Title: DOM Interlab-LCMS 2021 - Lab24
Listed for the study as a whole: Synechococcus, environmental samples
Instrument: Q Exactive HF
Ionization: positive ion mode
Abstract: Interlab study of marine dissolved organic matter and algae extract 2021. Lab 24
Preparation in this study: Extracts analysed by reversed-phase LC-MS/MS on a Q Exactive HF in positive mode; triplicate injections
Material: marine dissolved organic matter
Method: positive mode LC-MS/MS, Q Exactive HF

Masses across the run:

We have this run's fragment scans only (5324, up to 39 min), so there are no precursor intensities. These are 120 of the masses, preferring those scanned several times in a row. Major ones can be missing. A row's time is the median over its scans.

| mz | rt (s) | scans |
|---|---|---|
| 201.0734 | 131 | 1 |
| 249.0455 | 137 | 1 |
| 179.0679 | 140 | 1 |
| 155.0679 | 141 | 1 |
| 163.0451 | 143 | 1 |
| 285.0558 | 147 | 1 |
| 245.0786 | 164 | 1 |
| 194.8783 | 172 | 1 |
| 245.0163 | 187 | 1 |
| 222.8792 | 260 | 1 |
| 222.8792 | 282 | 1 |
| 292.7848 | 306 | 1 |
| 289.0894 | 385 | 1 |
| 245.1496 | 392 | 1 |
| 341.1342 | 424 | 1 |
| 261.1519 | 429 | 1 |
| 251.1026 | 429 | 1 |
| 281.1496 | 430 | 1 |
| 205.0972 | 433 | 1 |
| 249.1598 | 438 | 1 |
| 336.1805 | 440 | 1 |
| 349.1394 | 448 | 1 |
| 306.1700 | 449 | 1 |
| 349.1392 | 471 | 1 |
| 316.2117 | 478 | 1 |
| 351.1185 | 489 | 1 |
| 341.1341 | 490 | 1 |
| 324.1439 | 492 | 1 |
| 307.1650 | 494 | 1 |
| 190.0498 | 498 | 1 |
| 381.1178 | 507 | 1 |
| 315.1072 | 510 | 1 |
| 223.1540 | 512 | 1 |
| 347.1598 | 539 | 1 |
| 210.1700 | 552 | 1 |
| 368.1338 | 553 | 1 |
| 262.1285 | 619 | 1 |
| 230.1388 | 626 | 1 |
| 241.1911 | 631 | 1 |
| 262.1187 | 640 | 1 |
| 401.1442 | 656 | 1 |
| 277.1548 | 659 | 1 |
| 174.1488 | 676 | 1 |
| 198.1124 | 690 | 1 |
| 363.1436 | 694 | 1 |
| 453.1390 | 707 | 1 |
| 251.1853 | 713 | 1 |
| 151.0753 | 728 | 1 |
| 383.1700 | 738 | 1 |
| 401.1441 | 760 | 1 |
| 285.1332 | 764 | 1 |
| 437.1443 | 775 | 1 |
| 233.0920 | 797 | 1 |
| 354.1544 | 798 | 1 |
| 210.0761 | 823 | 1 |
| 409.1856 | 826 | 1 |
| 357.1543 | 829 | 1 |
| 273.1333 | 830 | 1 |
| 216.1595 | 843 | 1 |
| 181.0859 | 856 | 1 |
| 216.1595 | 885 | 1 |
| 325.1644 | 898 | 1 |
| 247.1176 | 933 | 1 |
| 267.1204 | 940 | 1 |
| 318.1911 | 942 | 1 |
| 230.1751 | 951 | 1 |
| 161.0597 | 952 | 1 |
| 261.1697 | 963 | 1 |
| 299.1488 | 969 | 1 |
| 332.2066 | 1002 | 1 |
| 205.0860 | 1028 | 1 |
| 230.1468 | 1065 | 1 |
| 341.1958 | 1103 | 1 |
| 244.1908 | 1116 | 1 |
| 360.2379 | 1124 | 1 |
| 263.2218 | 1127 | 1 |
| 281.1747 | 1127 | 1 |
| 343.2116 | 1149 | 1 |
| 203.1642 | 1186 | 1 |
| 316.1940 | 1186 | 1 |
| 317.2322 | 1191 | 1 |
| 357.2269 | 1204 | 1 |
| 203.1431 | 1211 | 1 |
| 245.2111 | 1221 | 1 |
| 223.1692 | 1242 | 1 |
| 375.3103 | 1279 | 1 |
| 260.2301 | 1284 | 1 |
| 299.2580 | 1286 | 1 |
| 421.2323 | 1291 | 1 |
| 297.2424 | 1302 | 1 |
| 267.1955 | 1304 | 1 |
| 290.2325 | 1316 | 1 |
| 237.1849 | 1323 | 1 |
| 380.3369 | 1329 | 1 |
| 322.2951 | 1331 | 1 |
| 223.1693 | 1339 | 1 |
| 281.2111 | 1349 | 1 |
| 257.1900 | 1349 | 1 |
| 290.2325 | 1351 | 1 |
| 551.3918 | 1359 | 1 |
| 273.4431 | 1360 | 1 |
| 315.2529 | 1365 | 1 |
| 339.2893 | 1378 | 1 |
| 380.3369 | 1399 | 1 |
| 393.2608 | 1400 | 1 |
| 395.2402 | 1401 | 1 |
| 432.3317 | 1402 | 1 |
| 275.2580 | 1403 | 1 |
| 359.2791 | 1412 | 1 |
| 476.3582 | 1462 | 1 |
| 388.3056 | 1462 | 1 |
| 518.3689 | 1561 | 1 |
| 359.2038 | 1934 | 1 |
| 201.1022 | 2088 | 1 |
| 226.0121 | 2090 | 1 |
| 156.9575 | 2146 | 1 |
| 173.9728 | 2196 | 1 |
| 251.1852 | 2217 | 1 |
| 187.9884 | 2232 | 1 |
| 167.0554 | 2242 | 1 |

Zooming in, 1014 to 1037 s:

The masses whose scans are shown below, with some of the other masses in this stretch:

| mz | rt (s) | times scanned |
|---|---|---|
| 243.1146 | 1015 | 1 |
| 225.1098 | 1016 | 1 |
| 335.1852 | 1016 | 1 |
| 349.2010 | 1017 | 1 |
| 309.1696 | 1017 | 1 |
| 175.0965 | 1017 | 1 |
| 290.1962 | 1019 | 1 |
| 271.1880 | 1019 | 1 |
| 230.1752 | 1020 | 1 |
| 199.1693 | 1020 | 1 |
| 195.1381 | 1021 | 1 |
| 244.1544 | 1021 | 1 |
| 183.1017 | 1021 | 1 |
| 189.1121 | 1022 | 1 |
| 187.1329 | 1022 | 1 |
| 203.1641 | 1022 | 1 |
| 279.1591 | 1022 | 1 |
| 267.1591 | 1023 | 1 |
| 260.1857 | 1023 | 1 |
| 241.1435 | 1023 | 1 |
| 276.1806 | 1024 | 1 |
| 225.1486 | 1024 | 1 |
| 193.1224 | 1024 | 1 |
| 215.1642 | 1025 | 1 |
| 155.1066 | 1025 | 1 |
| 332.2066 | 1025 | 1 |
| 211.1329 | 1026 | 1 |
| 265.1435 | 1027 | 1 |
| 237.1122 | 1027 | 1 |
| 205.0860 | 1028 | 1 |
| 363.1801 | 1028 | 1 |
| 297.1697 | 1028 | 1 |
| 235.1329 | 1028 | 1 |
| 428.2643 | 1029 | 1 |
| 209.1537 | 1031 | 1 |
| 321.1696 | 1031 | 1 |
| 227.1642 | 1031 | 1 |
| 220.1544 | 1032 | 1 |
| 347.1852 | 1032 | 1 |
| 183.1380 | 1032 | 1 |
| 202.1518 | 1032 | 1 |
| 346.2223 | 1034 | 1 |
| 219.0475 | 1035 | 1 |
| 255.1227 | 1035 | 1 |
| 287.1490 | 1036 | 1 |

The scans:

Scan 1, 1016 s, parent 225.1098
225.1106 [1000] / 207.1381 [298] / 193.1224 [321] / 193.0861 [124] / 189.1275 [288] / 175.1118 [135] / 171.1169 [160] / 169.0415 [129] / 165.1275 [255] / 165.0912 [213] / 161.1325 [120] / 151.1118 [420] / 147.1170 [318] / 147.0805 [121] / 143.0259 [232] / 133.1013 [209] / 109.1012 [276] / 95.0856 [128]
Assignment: C10H18NaO4+; most likely C10H18O4 as [M+Na]+. No structure assigned.
Annotated peaks:
- 95.0856 C7H11+ (loss of C3H7NaO4)
- 109.1012 C8H13+ (loss of C2H5NaO4)
- 133.1013 C10H13+
- 147.0805 C10H11O+
- 151.1118 C10H15O+
- 165.0912 C10H13O2+
- 225.1106 C10H18NaO4+ (precursor)

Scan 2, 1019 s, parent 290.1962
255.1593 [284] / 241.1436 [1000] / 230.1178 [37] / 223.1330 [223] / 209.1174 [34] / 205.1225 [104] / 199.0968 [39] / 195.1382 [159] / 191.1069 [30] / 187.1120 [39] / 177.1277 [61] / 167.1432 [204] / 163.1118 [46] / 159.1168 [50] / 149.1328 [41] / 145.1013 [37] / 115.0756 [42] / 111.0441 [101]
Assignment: C14H28NO5+; most likely C14H24O5 as [M+NH4]+. No structure assigned.
Annotated peaks:
- 111.0441 C6H7O2+
- 115.0756 C6H11O2+ (loss of C8H17NO3)
- 149.1328 C11H17+
- 159.1168 C12H15+
- 163.1118 C11H15O+
- 167.1432 C11H19O+ (loss of C3H9NO4)
- 177.1277 C12H17O+
- 195.1382 C12H19O2+
- 205.1225 C13H17O2+
- 223.1330 C13H19O3+
- 241.1436 C13H21O4+
- 255.1593 C14H23O4+ (loss of H2O + NH3)

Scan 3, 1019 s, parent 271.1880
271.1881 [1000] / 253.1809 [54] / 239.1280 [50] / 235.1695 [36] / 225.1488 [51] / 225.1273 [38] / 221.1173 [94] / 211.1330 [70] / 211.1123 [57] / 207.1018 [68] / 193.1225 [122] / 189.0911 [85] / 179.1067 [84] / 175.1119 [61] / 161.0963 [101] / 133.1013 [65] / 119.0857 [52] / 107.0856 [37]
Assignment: Tentative composition C13H28NaO4+. Another ion of the same compound would help confirm this.

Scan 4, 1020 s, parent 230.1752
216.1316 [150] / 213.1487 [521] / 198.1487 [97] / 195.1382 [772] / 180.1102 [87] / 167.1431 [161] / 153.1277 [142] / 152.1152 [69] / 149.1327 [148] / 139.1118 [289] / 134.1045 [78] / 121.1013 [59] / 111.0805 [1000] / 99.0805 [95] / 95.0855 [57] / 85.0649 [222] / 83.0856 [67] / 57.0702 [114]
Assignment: C12H24NO3+; most likely C12H20O3 as [M+NH4]+. No structure assigned.
Annotated peaks:
- 57.0702 C4H9+ (loss of C8H15NO3)
- 83.0856 C6H11+ (loss of C6H13NO3)
- 85.0649 C5H9O+ (loss of C7H15NO2)
- 95.0855 C7H11+ (loss of C5H13NO3)
- 99.0805 C6H11O+ (loss of C6H13NO2)
- 111.0805 C7H11O+ (loss of C5H13NO2)
- 121.1013 C9H13+
- 139.1118 C9H15O+ (loss of C3H9NO2)
- 149.1327 C11H17+
- 153.1277 C10H17O+ (loss of C2H7NO2)
- 167.1431 C11H19O+ (loss of CH5NO2)
- 195.1382 C12H19O2+ (loss of H2O + NH3)
- 198.1487 C11H20NO2+ (loss of CH4O)
- 213.1487 C12H21O3+ (loss of NH3)

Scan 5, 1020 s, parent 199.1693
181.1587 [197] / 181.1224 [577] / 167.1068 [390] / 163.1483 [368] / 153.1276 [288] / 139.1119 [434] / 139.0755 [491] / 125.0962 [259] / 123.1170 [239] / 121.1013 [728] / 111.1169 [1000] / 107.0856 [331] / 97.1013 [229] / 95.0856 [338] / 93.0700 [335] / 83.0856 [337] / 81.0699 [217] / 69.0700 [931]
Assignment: C12H23O2+; most likely C12H22O2 as [M+H]+. No structure assigned.
Annotated peaks:
- 69.0700 C5H9+ (loss of C7H14O2)
- 81.0699 C6H9+ (loss of C6H14O2)
- 83.0856 C6H11+ (loss of C6H12O2)
- 93.0700 C7H9+
- 95.0856 C7H11+ (loss of C5H12O2)
- 97.1013 C7H13+ (loss of C5H10O2)
- 107.0856 C8H11+
- 111.1169 C8H15+ (loss of C4H8O2)
- 121.1013 C9H13+
- 123.1170 C9H15+ (loss of C3H8O2)
- 125.0962 C8H13O+ (loss of C4H10O)
- 139.1119 C9H15O+ (loss of C3H8O)
- 153.1276 C10H17O+ (loss of C2H6O)
- 163.1483 C12H19+ (loss of 2 H2O)
- 181.1587 C12H21O+ (loss of H2O)
Chance of each structure for C12H22O2 [M+H]+:
- 5-Dodecanolide, CCCCCCCC1CCCC(=O)O1: 0.16
- oct-7-enyl butanoate, C=CCCCCCCOC(=O)CCC: 0.06
- 1-Octen-3-yl butyrate, C=CC(CCCCC)OC(=O)CCC: 0.03
- not listed: 0.75

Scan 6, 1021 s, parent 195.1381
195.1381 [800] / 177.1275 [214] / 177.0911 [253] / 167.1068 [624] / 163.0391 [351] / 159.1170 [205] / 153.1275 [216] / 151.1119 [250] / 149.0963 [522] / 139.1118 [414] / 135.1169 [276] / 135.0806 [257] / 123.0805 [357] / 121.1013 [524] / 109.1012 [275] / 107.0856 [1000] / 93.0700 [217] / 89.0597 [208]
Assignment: Ion formula C12H19O2+; adduct and structure open. May be an in-source fragment.
Annotated peaks:
- 93.0700 C7H9+ (loss of C5H10O2)
- 107.0856 C8H11+ (loss of C4H8O2)
- 109.1012 C8H13+ (loss of C4H6O2)
- 121.1013 C9H13+ (loss of C3H6O2)
- 123.0805 C8H11O+ (loss of C4H8O)
- 135.0806 C9H11O+ (loss of C3H8O)
- 135.1169 C10H15+ (loss of C2H4O2)
- 139.1118 C9H15O+ (loss of C3H4O)
- 149.0963 C10H13O+ (loss of C2H6O)
- 151.1119 C10H15O+ (loss of C2H4O)
- 153.1275 C10H17O+ (loss of C2H2O)
- 159.1170 C12H15+ (loss of 2 H2O)
- 167.1068 C10H15O2+ (loss of C2H4)
- 177.1275 C12H17O+ (loss of H2O)
- 195.1381 C12H19O2+ (precursor)

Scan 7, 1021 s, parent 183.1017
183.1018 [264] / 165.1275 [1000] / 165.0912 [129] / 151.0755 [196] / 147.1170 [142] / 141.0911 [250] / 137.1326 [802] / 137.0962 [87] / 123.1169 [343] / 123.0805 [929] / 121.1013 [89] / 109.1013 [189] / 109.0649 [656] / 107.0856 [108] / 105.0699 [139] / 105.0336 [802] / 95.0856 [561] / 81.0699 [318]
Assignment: Ion formula C10H15O3+; adduct and structure open.
Annotated peaks:
- 81.0699 C6H9+ (loss of C4H6O3)
- 95.0856 C7H11+ (loss of C3H4O3)
- 105.0336 C7H5O+
- 105.0699 C8H9+ (loss of C2H6O3)
- 107.0856 C8H11+ (loss of C2H4O3)
- 109.0649 C7H9O+ (loss of C3H6O2)
- 109.1013 C8H13+ (loss of C2H2O3)
- 121.1013 C9H13+ (loss of CH2O3)
- 123.0805 C8H11O+ (loss of C2H4O2)
- 137.0962 C9H13O+ (loss of CH2O2)
- 141.0911 C8H13O2+ (loss of C2H2O)
- 151.0755 C9H11O2+ (loss of CH4O)
- 165.0912 C10H13O2+ (loss of H2O)
- 183.1018 C10H15O3+ (precursor)

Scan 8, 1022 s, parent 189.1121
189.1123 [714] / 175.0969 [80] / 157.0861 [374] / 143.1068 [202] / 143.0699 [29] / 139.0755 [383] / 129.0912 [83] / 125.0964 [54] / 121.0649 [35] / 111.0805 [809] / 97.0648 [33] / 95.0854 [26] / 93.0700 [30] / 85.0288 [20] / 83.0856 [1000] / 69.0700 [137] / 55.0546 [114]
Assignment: Ion formula C9H17O4+; adduct and structure open.
Annotated peaks:
- 55.0546 C4H7+ (loss of C5H10O4)
- 69.0700 C5H9+ (loss of C4H8O4)
- 83.0856 C6H11+ (loss of C3H6O4)
- 111.0805 C7H11O+ (loss of C2H6O3)
- 125.0964 C8H13O+ (loss of CH2O2 + H2O)
- 129.0912 C7H13O2+ (loss of C2H4O2)
- 139.0755 C8H11O2+
- 143.1068 C8H15O2+ (loss of CH2O2)
- 157.0861 C8H13O3+ (loss of CH4O)
- 175.0969 C8H15O4+ (loss of CH2)
- 189.1123 C9H17O4+ (precursor)

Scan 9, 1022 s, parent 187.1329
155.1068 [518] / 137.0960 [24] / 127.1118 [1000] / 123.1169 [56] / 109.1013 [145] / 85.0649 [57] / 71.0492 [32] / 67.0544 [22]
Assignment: Ion formula C10H19O3+; adduct and structure open. May be an in-source fragment.
Annotated peaks:
- 85.0649 C5H9O+ (loss of C5H10O2)
- 109.1013 C8H13+ (loss of C2H6O3)
- 123.1169 C9H15+ (loss of CH2O2 + H2O)
- 127.1118 C8H15O+ (loss of C2H4O2)
- 155.1068 C9H15O2+ (loss of CH4O)

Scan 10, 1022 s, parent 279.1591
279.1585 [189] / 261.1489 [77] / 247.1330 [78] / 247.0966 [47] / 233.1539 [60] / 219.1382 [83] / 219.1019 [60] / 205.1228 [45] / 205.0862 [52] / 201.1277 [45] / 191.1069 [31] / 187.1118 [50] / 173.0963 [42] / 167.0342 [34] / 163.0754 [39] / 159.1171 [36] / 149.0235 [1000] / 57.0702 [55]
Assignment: C16H23O4+; most likely C16H22O4 as [M+H]+. No structure assigned. Likely class: Benzene and substituted derivatives.
Annotated peaks:
- 57.0702 C4H9+
- 149.0235 C8H5O3+ (loss of C8H18O)
- 173.0963 C12H13O+ (loss of C4H10O3)
- 187.1118 C13H15O+ (loss of C3H8O3)
- 201.1277 C14H17O+ (loss of C2H6O3)
- 205.0862 C12H13O3+ (loss of C4H10O)
- 205.1228 C13H17O2+ (loss of C3H6O2)
- 219.1019 C13H15O3+ (loss of C3H8O)
- 219.1382 C14H19O2+ (loss of C2H4O2)
- 233.1539 C15H21O2+ (loss of CH2O2)
- 247.1330 C15H19O3+ (loss of CH4O)
- 261.1489 C16H21O3+ (loss of H2O)
- 279.1585 C16H23O4+ (precursor)

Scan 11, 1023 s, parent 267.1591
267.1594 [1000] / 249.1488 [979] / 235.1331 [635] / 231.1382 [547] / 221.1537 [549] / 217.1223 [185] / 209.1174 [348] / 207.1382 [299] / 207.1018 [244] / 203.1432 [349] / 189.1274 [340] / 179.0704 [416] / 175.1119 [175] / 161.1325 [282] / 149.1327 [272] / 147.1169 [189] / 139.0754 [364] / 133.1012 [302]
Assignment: Ion formula C15H23O4+; adduct and structure open.
Annotated peaks:
- 133.1012 C10H13+ (loss of C5H10O4)
- 139.0754 C8H11O2+ (loss of C7H12O2)
- 147.1169 C11H15+ (loss of C4H8O4)
- 149.1327 C11H17+ (loss of C4H6O4)
- 161.1325 C12H17+ (loss of C3H6O4)
- 175.1119 C12H15O+ (loss of C3H8O3)
- 179.0704 C10H11O3+ (loss of C5H12O)
- 189.1274 C13H17O+ (loss of C2H6O3)
- 203.1432 C14H19O+ (loss of CH2O2 + H2O)
- 207.1018 C12H15O3+ (loss of C3H8O)
- 207.1382 C13H19O2+ (loss of C2H4O2)
- 209.1174 C12H17O3+ (loss of C3H6O)
- 217.1223 C14H17O2+
- 221.1537 C14H21O2+ (loss of CH2O2)
- 231.1382 C15H19O2+ (loss of 2 H2O)
- 235.1331 C14H19O3+ (loss of CH4O)
- 249.1488 C15H21O3+ (loss of H2O)
- 267.1594 C15H23O4+ (precursor)

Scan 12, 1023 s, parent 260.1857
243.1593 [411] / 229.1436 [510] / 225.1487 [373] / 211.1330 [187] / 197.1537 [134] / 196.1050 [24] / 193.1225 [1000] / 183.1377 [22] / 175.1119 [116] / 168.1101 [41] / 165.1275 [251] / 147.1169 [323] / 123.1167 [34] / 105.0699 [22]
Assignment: Ion formula C13H26NO4+; adduct and structure open.
Annotated peaks:
- 147.1169 C11H15+
- 165.1275 C11H17O+
- 175.1119 C12H15O+
- 193.1225 C12H17O2+
- 197.1537 C12H21O2+ (loss of CH5NO2)
- 211.1330 C12H19O3+
- 225.1487 C13H21O3+ (loss of H2O + NH3)
- 229.1436 C12H21O4+ (loss of CH5N)
- 243.1593 C13H23O4+ (loss of NH3)

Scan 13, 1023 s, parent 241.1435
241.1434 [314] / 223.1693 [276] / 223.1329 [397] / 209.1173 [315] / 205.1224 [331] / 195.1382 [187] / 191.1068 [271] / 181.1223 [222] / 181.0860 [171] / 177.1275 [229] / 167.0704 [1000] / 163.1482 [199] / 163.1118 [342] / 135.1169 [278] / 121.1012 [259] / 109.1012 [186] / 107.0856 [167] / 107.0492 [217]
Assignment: Ion formula C13H21O4+; adduct and structure open.
Annotated peaks:
- 107.0492 C7H7O+ (loss of C6H14O3)
- 107.0856 C8H11+ (loss of C5H10O4)
- 109.1012 C8H13+ (loss of C5H8O4)
- 121.1012 C9H13+ (loss of C4H8O4)
- 135.1169 C10H15+ (loss of C3H6O4)
- 163.1118 C11H15O+ (loss of C2H6O3)
- 163.1482 C12H19+ (loss of CH2O4)
- 167.0704 C9H11O3+ (loss of C4H10O)
- 177.1275 C12H17O+ (loss of CH2O2 + H2O)
- 181.0860 C10H13O3+ (loss of C3H8O)
- 181.1223 C11H17O2+ (loss of C2H4O2)
- 191.1068 C12H15O2+
- 195.1382 C12H19O2+ (loss of CH2O2)
- 205.1224 C13H17O2+ (loss of 2 H2O)
- 209.1173 C12H17O3+ (loss of CH4O)
- 223.1329 C13H19O3+ (loss of H2O)
- 241.1434 C13H21O4+ (precursor)

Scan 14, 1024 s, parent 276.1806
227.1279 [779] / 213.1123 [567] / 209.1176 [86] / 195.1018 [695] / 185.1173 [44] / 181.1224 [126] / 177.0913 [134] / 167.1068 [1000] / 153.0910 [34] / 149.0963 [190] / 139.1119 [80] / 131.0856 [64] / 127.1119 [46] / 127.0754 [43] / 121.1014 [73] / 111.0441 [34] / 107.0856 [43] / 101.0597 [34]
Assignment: Ion formula C13H26NO5+; adduct and structure open.
Annotated peaks:
- 107.0856 C8H11+
- 121.1014 C9H13+
- 127.0754 C7H11O2+ (loss of C6H15NO3)
- 127.1119 C8H15O+ (loss of C5H11NO4)
- 131.0856 C10H11+
- 139.1119 C9H15O+ (loss of C4H11NO4)
- 149.0963 C10H13O+
- 167.1068 C10H15O2+
- 177.0913 C11H13O2+
- 181.1224 C11H17O2+
- 185.1173 C10H17O3+ (loss of C3H9NO2)
- 195.1018 C11H15O3+
- 209.1176 C12H17O3+
- 213.1123 C11H17O4+
- 227.1279 C12H19O4+

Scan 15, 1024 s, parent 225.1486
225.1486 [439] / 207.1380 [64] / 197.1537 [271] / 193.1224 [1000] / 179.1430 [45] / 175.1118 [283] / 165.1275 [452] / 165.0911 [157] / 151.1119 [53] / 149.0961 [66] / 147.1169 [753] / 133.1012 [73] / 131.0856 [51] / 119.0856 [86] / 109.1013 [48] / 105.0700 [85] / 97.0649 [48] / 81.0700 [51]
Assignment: Ion formula C13H21O3+; adduct and structure open.
Annotated peaks:
- 81.0700 C6H9+ (loss of C7H12O3)
- 97.0649 C6H9O+ (loss of C7H12O2)
- 105.0700 C8H9+ (loss of C5H12O3)
- 109.1013 C8H13+ (loss of C5H8O3)
- 119.0856 C9H11+ (loss of C4H10O3)
- 131.0856 C10H11+
- 133.1012 C10H13+ (loss of C3H8O3)
- 147.1169 C11H15+ (loss of C2H6O3)
- 149.0961 C10H13O+ (loss of C3H8O2)
- 151.1119 C10H15O+ (loss of C3H6O2)
- 165.0911 C10H13O2+ (loss of C3H8O)
- 165.1275 C11H17O+ (loss of C2H4O2)
- 175.1118 C12H15O+
- 179.1430 C12H19O+ (loss of CH2O2)
- 193.1224 C12H17O2+ (loss of CH4O)
- 197.1537 C12H21O2+ (loss of CO)
- 207.1380 C13H19O2+ (loss of H2O)
- 225.1486 C13H21O3+ (precursor)

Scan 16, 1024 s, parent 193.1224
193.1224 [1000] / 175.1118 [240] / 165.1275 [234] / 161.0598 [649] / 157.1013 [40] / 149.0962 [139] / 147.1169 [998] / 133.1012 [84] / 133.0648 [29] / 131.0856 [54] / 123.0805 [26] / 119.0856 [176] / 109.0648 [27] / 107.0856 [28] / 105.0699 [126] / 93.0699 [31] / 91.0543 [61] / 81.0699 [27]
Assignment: Ion formula C12H17O2+; adduct and structure open.
Annotated peaks:
- 91.0543 C7H7+ (loss of C5H10O2)
- 105.0699 C8H9+ (loss of C4H8O2)
- 119.0856 C9H11+ (loss of C3H6O2)
- 131.0856 C10H11+ (loss of C2H6O2)
- 133.1012 C10H13+ (loss of C2H4O2)
- 147.1169 C11H15+ (loss of CH2O2)
- 149.0962 C10H13O+ (loss of C2H4O)
- 157.1013 C12H13+ (loss of 2 H2O)
- 165.1275 C11H17O+ (loss of CO)
- 175.1118 C12H15O+ (loss of H2O)
- 193.1224 C12H17O2+ (precursor)

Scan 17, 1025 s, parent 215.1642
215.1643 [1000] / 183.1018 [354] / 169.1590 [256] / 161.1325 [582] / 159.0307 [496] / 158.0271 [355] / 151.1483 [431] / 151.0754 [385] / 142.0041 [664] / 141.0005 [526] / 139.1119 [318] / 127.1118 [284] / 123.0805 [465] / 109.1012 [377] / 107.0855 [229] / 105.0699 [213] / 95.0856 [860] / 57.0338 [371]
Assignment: C12H23O3+; most likely C12H22O3 as [M+H]+. No structure assigned.
Annotated peaks:
- 57.0338 C3H5O+ (loss of C9H18O2)
- 95.0856 C7H11+ (loss of C5H12O3)
- 105.0699 C8H9+
- 107.0855 C8H11+
- 109.1012 C8H13+ (loss of C4H10O3)
- 127.1118 C8H15O+ (loss of C4H8O2)
- 139.1119 C9H15O+ (loss of C3H8O2)
- 151.1483 C11H19+ (loss of CH2O2 + H2O)
- 161.1325 C12H17+ (loss of 3 H2O)
- 169.1590 C11H21O+ (loss of CH2O2)
- 215.1643 C12H23O3+ (precursor)

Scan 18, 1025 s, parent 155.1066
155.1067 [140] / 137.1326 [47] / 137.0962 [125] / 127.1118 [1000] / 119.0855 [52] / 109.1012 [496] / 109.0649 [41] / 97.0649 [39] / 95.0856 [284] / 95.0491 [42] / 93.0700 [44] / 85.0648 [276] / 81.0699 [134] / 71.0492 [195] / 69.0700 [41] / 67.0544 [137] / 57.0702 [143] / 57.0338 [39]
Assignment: Ion formula C9H15O2+; adduct and structure open.
Annotated peaks:
- 57.0702 C4H9+ (loss of C5H6O2)
- 67.0544 C5H7+ (loss of C4H8O2)
- 69.0700 C5H9+ (loss of C4H6O2)
- 71.0492 C4H7O+ (loss of C5H8O)
- 81.0699 C6H9+ (loss of C3H6O2)
- 85.0648 C5H9O+ (loss of C4H6O)
- 93.0700 C7H9+ (loss of C2H6O2)
- 95.0491 C6H7O+ (loss of C3H8O)
- 95.0856 C7H11+ (loss of C2H4O2)
- 109.0649 C7H9O+ (loss of C2H6O)
- 109.1012 C8H13+ (loss of CH2O2)
- 119.0855 C9H11+ (loss of 2 H2O)
- 127.1118 C8H15O+ (loss of CO)
- 137.0962 C9H13O+ (loss of H2O)
- 155.1067 C9H15O2+ (precursor)

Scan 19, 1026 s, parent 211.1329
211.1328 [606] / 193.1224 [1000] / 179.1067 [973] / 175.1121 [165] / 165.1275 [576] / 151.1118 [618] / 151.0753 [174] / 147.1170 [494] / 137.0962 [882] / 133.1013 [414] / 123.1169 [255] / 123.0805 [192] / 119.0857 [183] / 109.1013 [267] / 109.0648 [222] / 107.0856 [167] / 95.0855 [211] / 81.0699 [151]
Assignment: Level 3: related to the [M+H]+ ion of Methyl jasmonate, CCC=CCC1C(=O)CCC1CC(=O)OC, with -CH2 (-14.0157 Da). (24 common, 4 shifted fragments) Likely C12H18O3, observed as [M+H]+. The formula is firmer than the structure.
Annotated peaks:
- 81.0699 C6H9+ (loss of C6H10O3)
- 95.0855 C7H11+ (loss of C5H8O3)
- 107.0856 C8H11+ (loss of C4H8O3)
- 109.0648 C7H9O+ (loss of C5H10O2)
- 109.1013 C8H13+ (loss of C4H6O3)
- 119.0857 C9H11+ (loss of C3H8O3)
- 123.0805 C8H11O+ (loss of C4H8O2)
- 123.1169 C9H15+ (loss of C3H4O3)
- 133.1013 C10H13+ (loss of C2H6O3)
- 137.0962 C9H13O+ (loss of C3H6O2)
- 147.1170 C11H15+ (loss of CH2O2 + H2O)
- 151.0753 C9H11O2+ (loss of C3H8O)
- 151.1118 C10H15O+ (loss of C2H4O2)
- 165.1275 C11H17O+ (loss of CH2O2)
- 175.1121 C12H15O+ (loss of 2 H2O)
- 179.1067 C11H15O2+ (loss of CH4O)
- 193.1224 C12H17O2+ (loss of H2O)
- 211.1328 C12H19O3+ (precursor)

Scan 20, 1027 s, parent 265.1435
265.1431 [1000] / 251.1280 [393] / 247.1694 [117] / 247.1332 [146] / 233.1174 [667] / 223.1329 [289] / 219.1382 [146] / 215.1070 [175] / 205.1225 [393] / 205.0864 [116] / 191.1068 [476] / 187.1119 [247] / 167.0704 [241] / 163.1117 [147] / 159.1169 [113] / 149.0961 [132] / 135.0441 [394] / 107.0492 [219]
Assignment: Ion formula C15H21O4+; adduct and structure open.
Annotated peaks:
- 107.0492 C7H7O+ (loss of C8H14O3)
- 135.0441 C8H7O2+ (loss of C7H14O2)
- 149.0961 C10H13O+ (loss of C5H8O3)
- 159.1169 C12H15+ (loss of C3H6O4)
- 163.1117 C11H15O+ (loss of C4H6O3)
- 167.0704 C9H11O3+ (loss of C6H10O)
- 187.1119 C13H15O+ (loss of C2H6O3)
- 191.1068 C12H15O2+ (loss of C3H6O2)
- 205.0864 C12H13O3+ (loss of C3H8O)
- 205.1225 C13H17O2+ (loss of C2H4O2)
- 215.1070 C14H15O2+
- 219.1382 C14H19O2+ (loss of CH2O2)
- 223.1329 C13H19O3+ (loss of C2H2O)
- 233.1174 C14H17O3+ (loss of CH4O)
- 247.1332 C15H19O3+ (loss of H2O)
- 251.1280 C14H19O4+ (loss of CH2)
- 265.1431 C15H21O4+ (precursor)

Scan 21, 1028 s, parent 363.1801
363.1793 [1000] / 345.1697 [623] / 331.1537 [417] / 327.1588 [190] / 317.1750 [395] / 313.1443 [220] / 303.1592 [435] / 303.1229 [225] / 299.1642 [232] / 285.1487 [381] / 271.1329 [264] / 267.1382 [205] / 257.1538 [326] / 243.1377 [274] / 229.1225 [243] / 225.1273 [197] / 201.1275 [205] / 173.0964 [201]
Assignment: C20H27O6+; most likely C20H26O6 as [M+H]+. No structure assigned.
Annotated peaks:
- 173.0964 C12H13O+ (loss of C8H14O5)
- 201.1275 C14H17O+ (loss of C6H10O5)
- 225.1273 C16H17O+ (loss of C4H10O5)
- 229.1225 C15H17O2+ (loss of C5H10O4)
- 243.1377 C16H19O2+ (loss of C4H8O4)
- 257.1538 C17H21O2+ (loss of C3H6O4)
- 267.1382 C18H19O2+
- 271.1329 C17H19O3+ (loss of C3H8O3)
- 285.1487 C18H21O3+ (loss of C2H6O3)
- 299.1642 C19H23O3+ (loss of CH2O2 + H2O)
- 303.1229 C17H19O5+ (loss of C3H8O)
- 303.1592 C18H23O4+ (loss of C2H4O2)
- 313.1443 C19H21O4+
- 317.1750 C19H25O4+ (loss of CH2O2)
- 327.1588 C20H23O4+ (loss of 2 H2O)
- 331.1537 C19H23O5+ (loss of CH4O)
- 345.1697 C20H25O5+ (loss of H2O)
- 363.1793 C20H27O6+ (precursor)

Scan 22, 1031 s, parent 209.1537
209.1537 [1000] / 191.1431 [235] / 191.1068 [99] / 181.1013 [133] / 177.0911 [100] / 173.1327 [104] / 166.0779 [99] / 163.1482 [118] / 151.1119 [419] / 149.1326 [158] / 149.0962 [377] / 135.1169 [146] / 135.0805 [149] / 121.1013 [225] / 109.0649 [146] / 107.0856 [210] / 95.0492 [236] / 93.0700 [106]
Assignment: Ion formula C13H21O2+; adduct and structure open.
Annotated peaks:
- 93.0700 C7H9+ (loss of C6H12O2)
- 95.0492 C6H7O+ (loss of C7H14O)
- 107.0856 C8H11+ (loss of C5H10O2)
- 109.0649 C7H9O+ (loss of C6H12O)
- 121.1013 C9H13+ (loss of C4H8O2)
- 135.0805 C9H11O+ (loss of C4H10O)
- 135.1169 C10H15+ (loss of C3H6O2)
- 149.0962 C10H13O+ (loss of C3H8O)
- 149.1326 C11H17+ (loss of C2H4O2)
- 151.1119 C10H15O+ (loss of C3H6O)
- 163.1482 C12H19+ (loss of CH2O2)
- 173.1327 C13H17+ (loss of 2 H2O)
- 191.1431 C13H19O+ (loss of H2O)
- 209.1537 C13H21O2+ (precursor)

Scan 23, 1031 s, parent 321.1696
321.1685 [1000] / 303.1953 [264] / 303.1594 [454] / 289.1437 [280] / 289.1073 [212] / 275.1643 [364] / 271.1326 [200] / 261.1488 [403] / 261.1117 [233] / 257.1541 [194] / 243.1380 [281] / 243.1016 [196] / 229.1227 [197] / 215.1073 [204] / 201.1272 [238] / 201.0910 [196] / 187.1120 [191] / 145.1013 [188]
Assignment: C18H25O5+; most likely C18H24O5 as [M+H]+. No structure assigned.
Annotated peaks:
- 145.1013 C11H13+ (loss of C7H12O5)
- 187.1120 C13H15O+ (loss of C5H10O4)
- 201.0910 C13H13O2+ (loss of C5H12O3)
- 201.1272 C14H17O+ (loss of C4H8O4)
- 215.1073 C14H15O2+ (loss of C4H10O3)
- 229.1227 C15H17O2+ (loss of C3H8O3)
- 243.1016 C15H15O3+
- 243.1380 C16H19O2+ (loss of C2H6O3)
- 257.1541 C17H21O2+ (loss of CH2O2 + H2O)
- 261.1117 C15H17O4+ (loss of C3H8O)
- 261.1488 C16H21O3+ (loss of C2H4O2)
- 271.1326 C17H19O3+
- 275.1643 C17H23O3+ (loss of CH2O2)
- 289.1437 C17H21O4+ (loss of CH4O)
- 303.1594 C18H23O4+ (loss of H2O)
- 321.1685 C18H25O5+ (precursor)

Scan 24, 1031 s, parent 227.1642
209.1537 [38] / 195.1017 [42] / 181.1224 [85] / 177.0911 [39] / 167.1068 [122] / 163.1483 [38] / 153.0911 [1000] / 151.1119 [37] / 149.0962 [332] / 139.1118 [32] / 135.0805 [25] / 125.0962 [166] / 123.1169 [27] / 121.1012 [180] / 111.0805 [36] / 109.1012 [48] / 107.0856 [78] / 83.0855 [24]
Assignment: Ion formula C13H23O3+; adduct and structure open.
Annotated peaks:
- 107.0856 C8H11+ (loss of C5H12O3)
- 109.1012 C8H13+ (loss of C5H10O3)
- 121.1012 C9H13+ (loss of C4H10O3)
- 125.0962 C8H13O+ (loss of C5H10O2)
- 149.0962 C10H13O+
- 153.0911 C9H13O2+ (loss of C4H10O)
- 167.1068 C10H15O2+ (loss of C3H8O)
- 181.1224 C11H17O2+ (loss of C2H6O)

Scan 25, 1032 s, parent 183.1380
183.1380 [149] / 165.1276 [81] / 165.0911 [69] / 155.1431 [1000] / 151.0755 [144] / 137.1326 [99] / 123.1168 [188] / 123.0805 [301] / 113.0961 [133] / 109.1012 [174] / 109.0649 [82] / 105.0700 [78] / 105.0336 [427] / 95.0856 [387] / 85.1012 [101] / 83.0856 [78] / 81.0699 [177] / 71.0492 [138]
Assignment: C11H19O2+; most likely C11H18O2 as [M+H]+. No structure assigned.
Annotated peaks:
- 71.0492 C4H7O+ (loss of C7H12O)
- 81.0699 C6H9+ (loss of C5H10O2)
- 83.0856 C6H11+ (loss of C5H8O2)
- 85.1012 C6H13+ (loss of C5H6O2)
- 95.0856 C7H11+ (loss of C4H8O2)
- 105.0700 C8H9+
- 109.0649 C7H9O+ (loss of C4H10O)
- 109.1012 C8H13+ (loss of C3H6O2)
- 113.0961 C7H13O+ (loss of C4H6O)
- 123.0805 C8H11O+ (loss of C3H8O)
- 123.1168 C9H15+ (loss of C2H4O2)
- 137.1326 C10H17+ (loss of CH2O2)
- 155.1431 C10H19O+ (loss of CO)
- 165.1276 C11H17O+ (loss of H2O)
- 183.1380 C11H19O2+ (precursor)

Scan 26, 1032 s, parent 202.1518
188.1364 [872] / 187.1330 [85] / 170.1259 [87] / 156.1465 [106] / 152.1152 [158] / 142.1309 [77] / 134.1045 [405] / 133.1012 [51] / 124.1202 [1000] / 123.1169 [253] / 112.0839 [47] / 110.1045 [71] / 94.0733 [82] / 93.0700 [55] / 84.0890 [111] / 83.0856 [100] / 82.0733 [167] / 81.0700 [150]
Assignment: Ion formula C11H21O3+; adduct and structure open. What was isolated is the M+1 isotope of that ion.

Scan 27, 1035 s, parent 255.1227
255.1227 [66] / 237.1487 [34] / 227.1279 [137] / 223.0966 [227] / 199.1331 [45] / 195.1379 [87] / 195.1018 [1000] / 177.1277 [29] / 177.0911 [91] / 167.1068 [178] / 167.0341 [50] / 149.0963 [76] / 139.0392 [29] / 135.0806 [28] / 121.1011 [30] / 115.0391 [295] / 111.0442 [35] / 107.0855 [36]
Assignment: C13H19O5+; most likely C13H18O5 as [M+H]+. No structure assigned.
Annotated peaks:
- 115.0391 C5H7O3+ (loss of C8H12O2)
- 149.0963 C10H13O+ (loss of C3H6O4)
- 167.0341 C8H7O4+ (loss of C5H12O)
- 167.1068 C10H15O2+ (loss of C3H4O3)
- 177.0911 C11H13O2+ (loss of C2H6O3)
- 195.1018 C11H15O3+ (loss of C2H4O2)
- 199.1331 C11H19O3+ (loss of C2O2)
- 223.0966 C12H15O4+ (loss of CH4O)
- 227.1279 C12H19O4+ (loss of CO)
- 255.1227 C13H19O5+ (precursor)

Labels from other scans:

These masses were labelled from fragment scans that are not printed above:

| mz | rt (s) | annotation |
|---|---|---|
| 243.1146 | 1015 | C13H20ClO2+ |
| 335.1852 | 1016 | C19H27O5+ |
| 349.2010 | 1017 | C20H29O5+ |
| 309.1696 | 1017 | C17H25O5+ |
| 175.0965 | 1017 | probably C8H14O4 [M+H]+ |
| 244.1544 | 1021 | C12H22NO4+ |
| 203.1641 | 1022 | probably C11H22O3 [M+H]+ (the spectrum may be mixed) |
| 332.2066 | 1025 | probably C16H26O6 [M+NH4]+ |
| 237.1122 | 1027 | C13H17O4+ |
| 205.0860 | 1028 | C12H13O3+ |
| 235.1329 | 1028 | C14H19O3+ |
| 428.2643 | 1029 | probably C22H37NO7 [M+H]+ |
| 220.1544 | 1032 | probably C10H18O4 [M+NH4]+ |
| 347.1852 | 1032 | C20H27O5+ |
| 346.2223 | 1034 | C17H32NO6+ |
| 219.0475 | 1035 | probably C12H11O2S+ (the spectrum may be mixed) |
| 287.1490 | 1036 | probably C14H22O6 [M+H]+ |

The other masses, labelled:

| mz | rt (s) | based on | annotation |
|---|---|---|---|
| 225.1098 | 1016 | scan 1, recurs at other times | probably C10H18O4 [M+Na]+ (perhaps background, or a peak's tail) |
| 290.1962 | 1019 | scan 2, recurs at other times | probably C14H24O5 [M+NH4]+ (perhaps background, or a peak's tail) |
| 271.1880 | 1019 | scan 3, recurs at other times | tentatively C13H28NaO4+ (perhaps background, or a peak's tail) |
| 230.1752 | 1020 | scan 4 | probably C12H20O3 [M+NH4]+ |
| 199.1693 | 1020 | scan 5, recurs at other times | probably C12H22O2 [M+H]+ (perhaps background, or a peak's tail) |
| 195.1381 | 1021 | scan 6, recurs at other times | C12H19O2+ (perhaps background, or a peak's tail) |
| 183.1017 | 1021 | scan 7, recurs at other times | C10H15O3+ (perhaps background, or a peak's tail) |
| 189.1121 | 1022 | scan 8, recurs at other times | C9H17O4+ (perhaps background, or a peak's tail) |
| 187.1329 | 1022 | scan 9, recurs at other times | C10H19O3+ (perhaps background, or a peak's tail) |
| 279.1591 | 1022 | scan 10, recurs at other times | probably C16H22O4 [M+H]+ (perhaps background, or a peak's tail) |
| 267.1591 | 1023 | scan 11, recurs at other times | C15H23O4+ (perhaps background, or a peak's tail) |
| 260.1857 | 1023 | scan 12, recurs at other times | C13H26NO4+ (perhaps background, or a peak's tail) |
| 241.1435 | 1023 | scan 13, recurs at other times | C13H21O4+ (perhaps background, or a peak's tail) |
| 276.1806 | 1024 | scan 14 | C13H26NO5+ |
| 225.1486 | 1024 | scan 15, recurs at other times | C13H21O3+ (perhaps background, or a peak's tail) |
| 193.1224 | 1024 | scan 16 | C12H17O2+ |
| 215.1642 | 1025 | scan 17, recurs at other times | probably C12H22O3 [M+H]+ (perhaps background, or a peak's tail) |
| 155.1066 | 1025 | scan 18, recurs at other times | C9H15O2+ (perhaps background, or a peak's tail) |
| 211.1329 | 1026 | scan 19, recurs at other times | probably C12H18O3 [M+H]+ (perhaps background, or a peak's tail) |
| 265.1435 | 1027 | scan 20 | C15H21O4+ |
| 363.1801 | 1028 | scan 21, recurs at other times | probably C20H26O6 [M+H]+ (perhaps background, or a peak's tail) |
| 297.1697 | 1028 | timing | probably [M+H-H2O]+ of the molecule that gives 332.2066 (C16H26O6) |
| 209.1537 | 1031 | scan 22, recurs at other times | C13H21O2+ (perhaps background, or a peak's tail) |
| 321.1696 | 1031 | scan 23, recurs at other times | probably C18H24O5 [M+H]+ (perhaps background, or a peak's tail) |
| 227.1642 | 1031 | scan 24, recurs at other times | C13H23O3+ (perhaps background, or a peak's tail) |
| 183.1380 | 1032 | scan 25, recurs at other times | probably C11H18O2 [M+H]+ (perhaps background, or a peak's tail) |
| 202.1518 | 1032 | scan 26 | perhaps an isotope peak of C11H21O3+ |
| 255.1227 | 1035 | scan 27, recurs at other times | probably C13H18O5 [M+H]+ (perhaps background, or a peak's tail) |

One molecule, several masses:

- At 1025 s, 2 masses probably come from one molecule, C16H26O6: 332.2066 [M+NH4]+ and 297.1697 [M+H-H2O]+.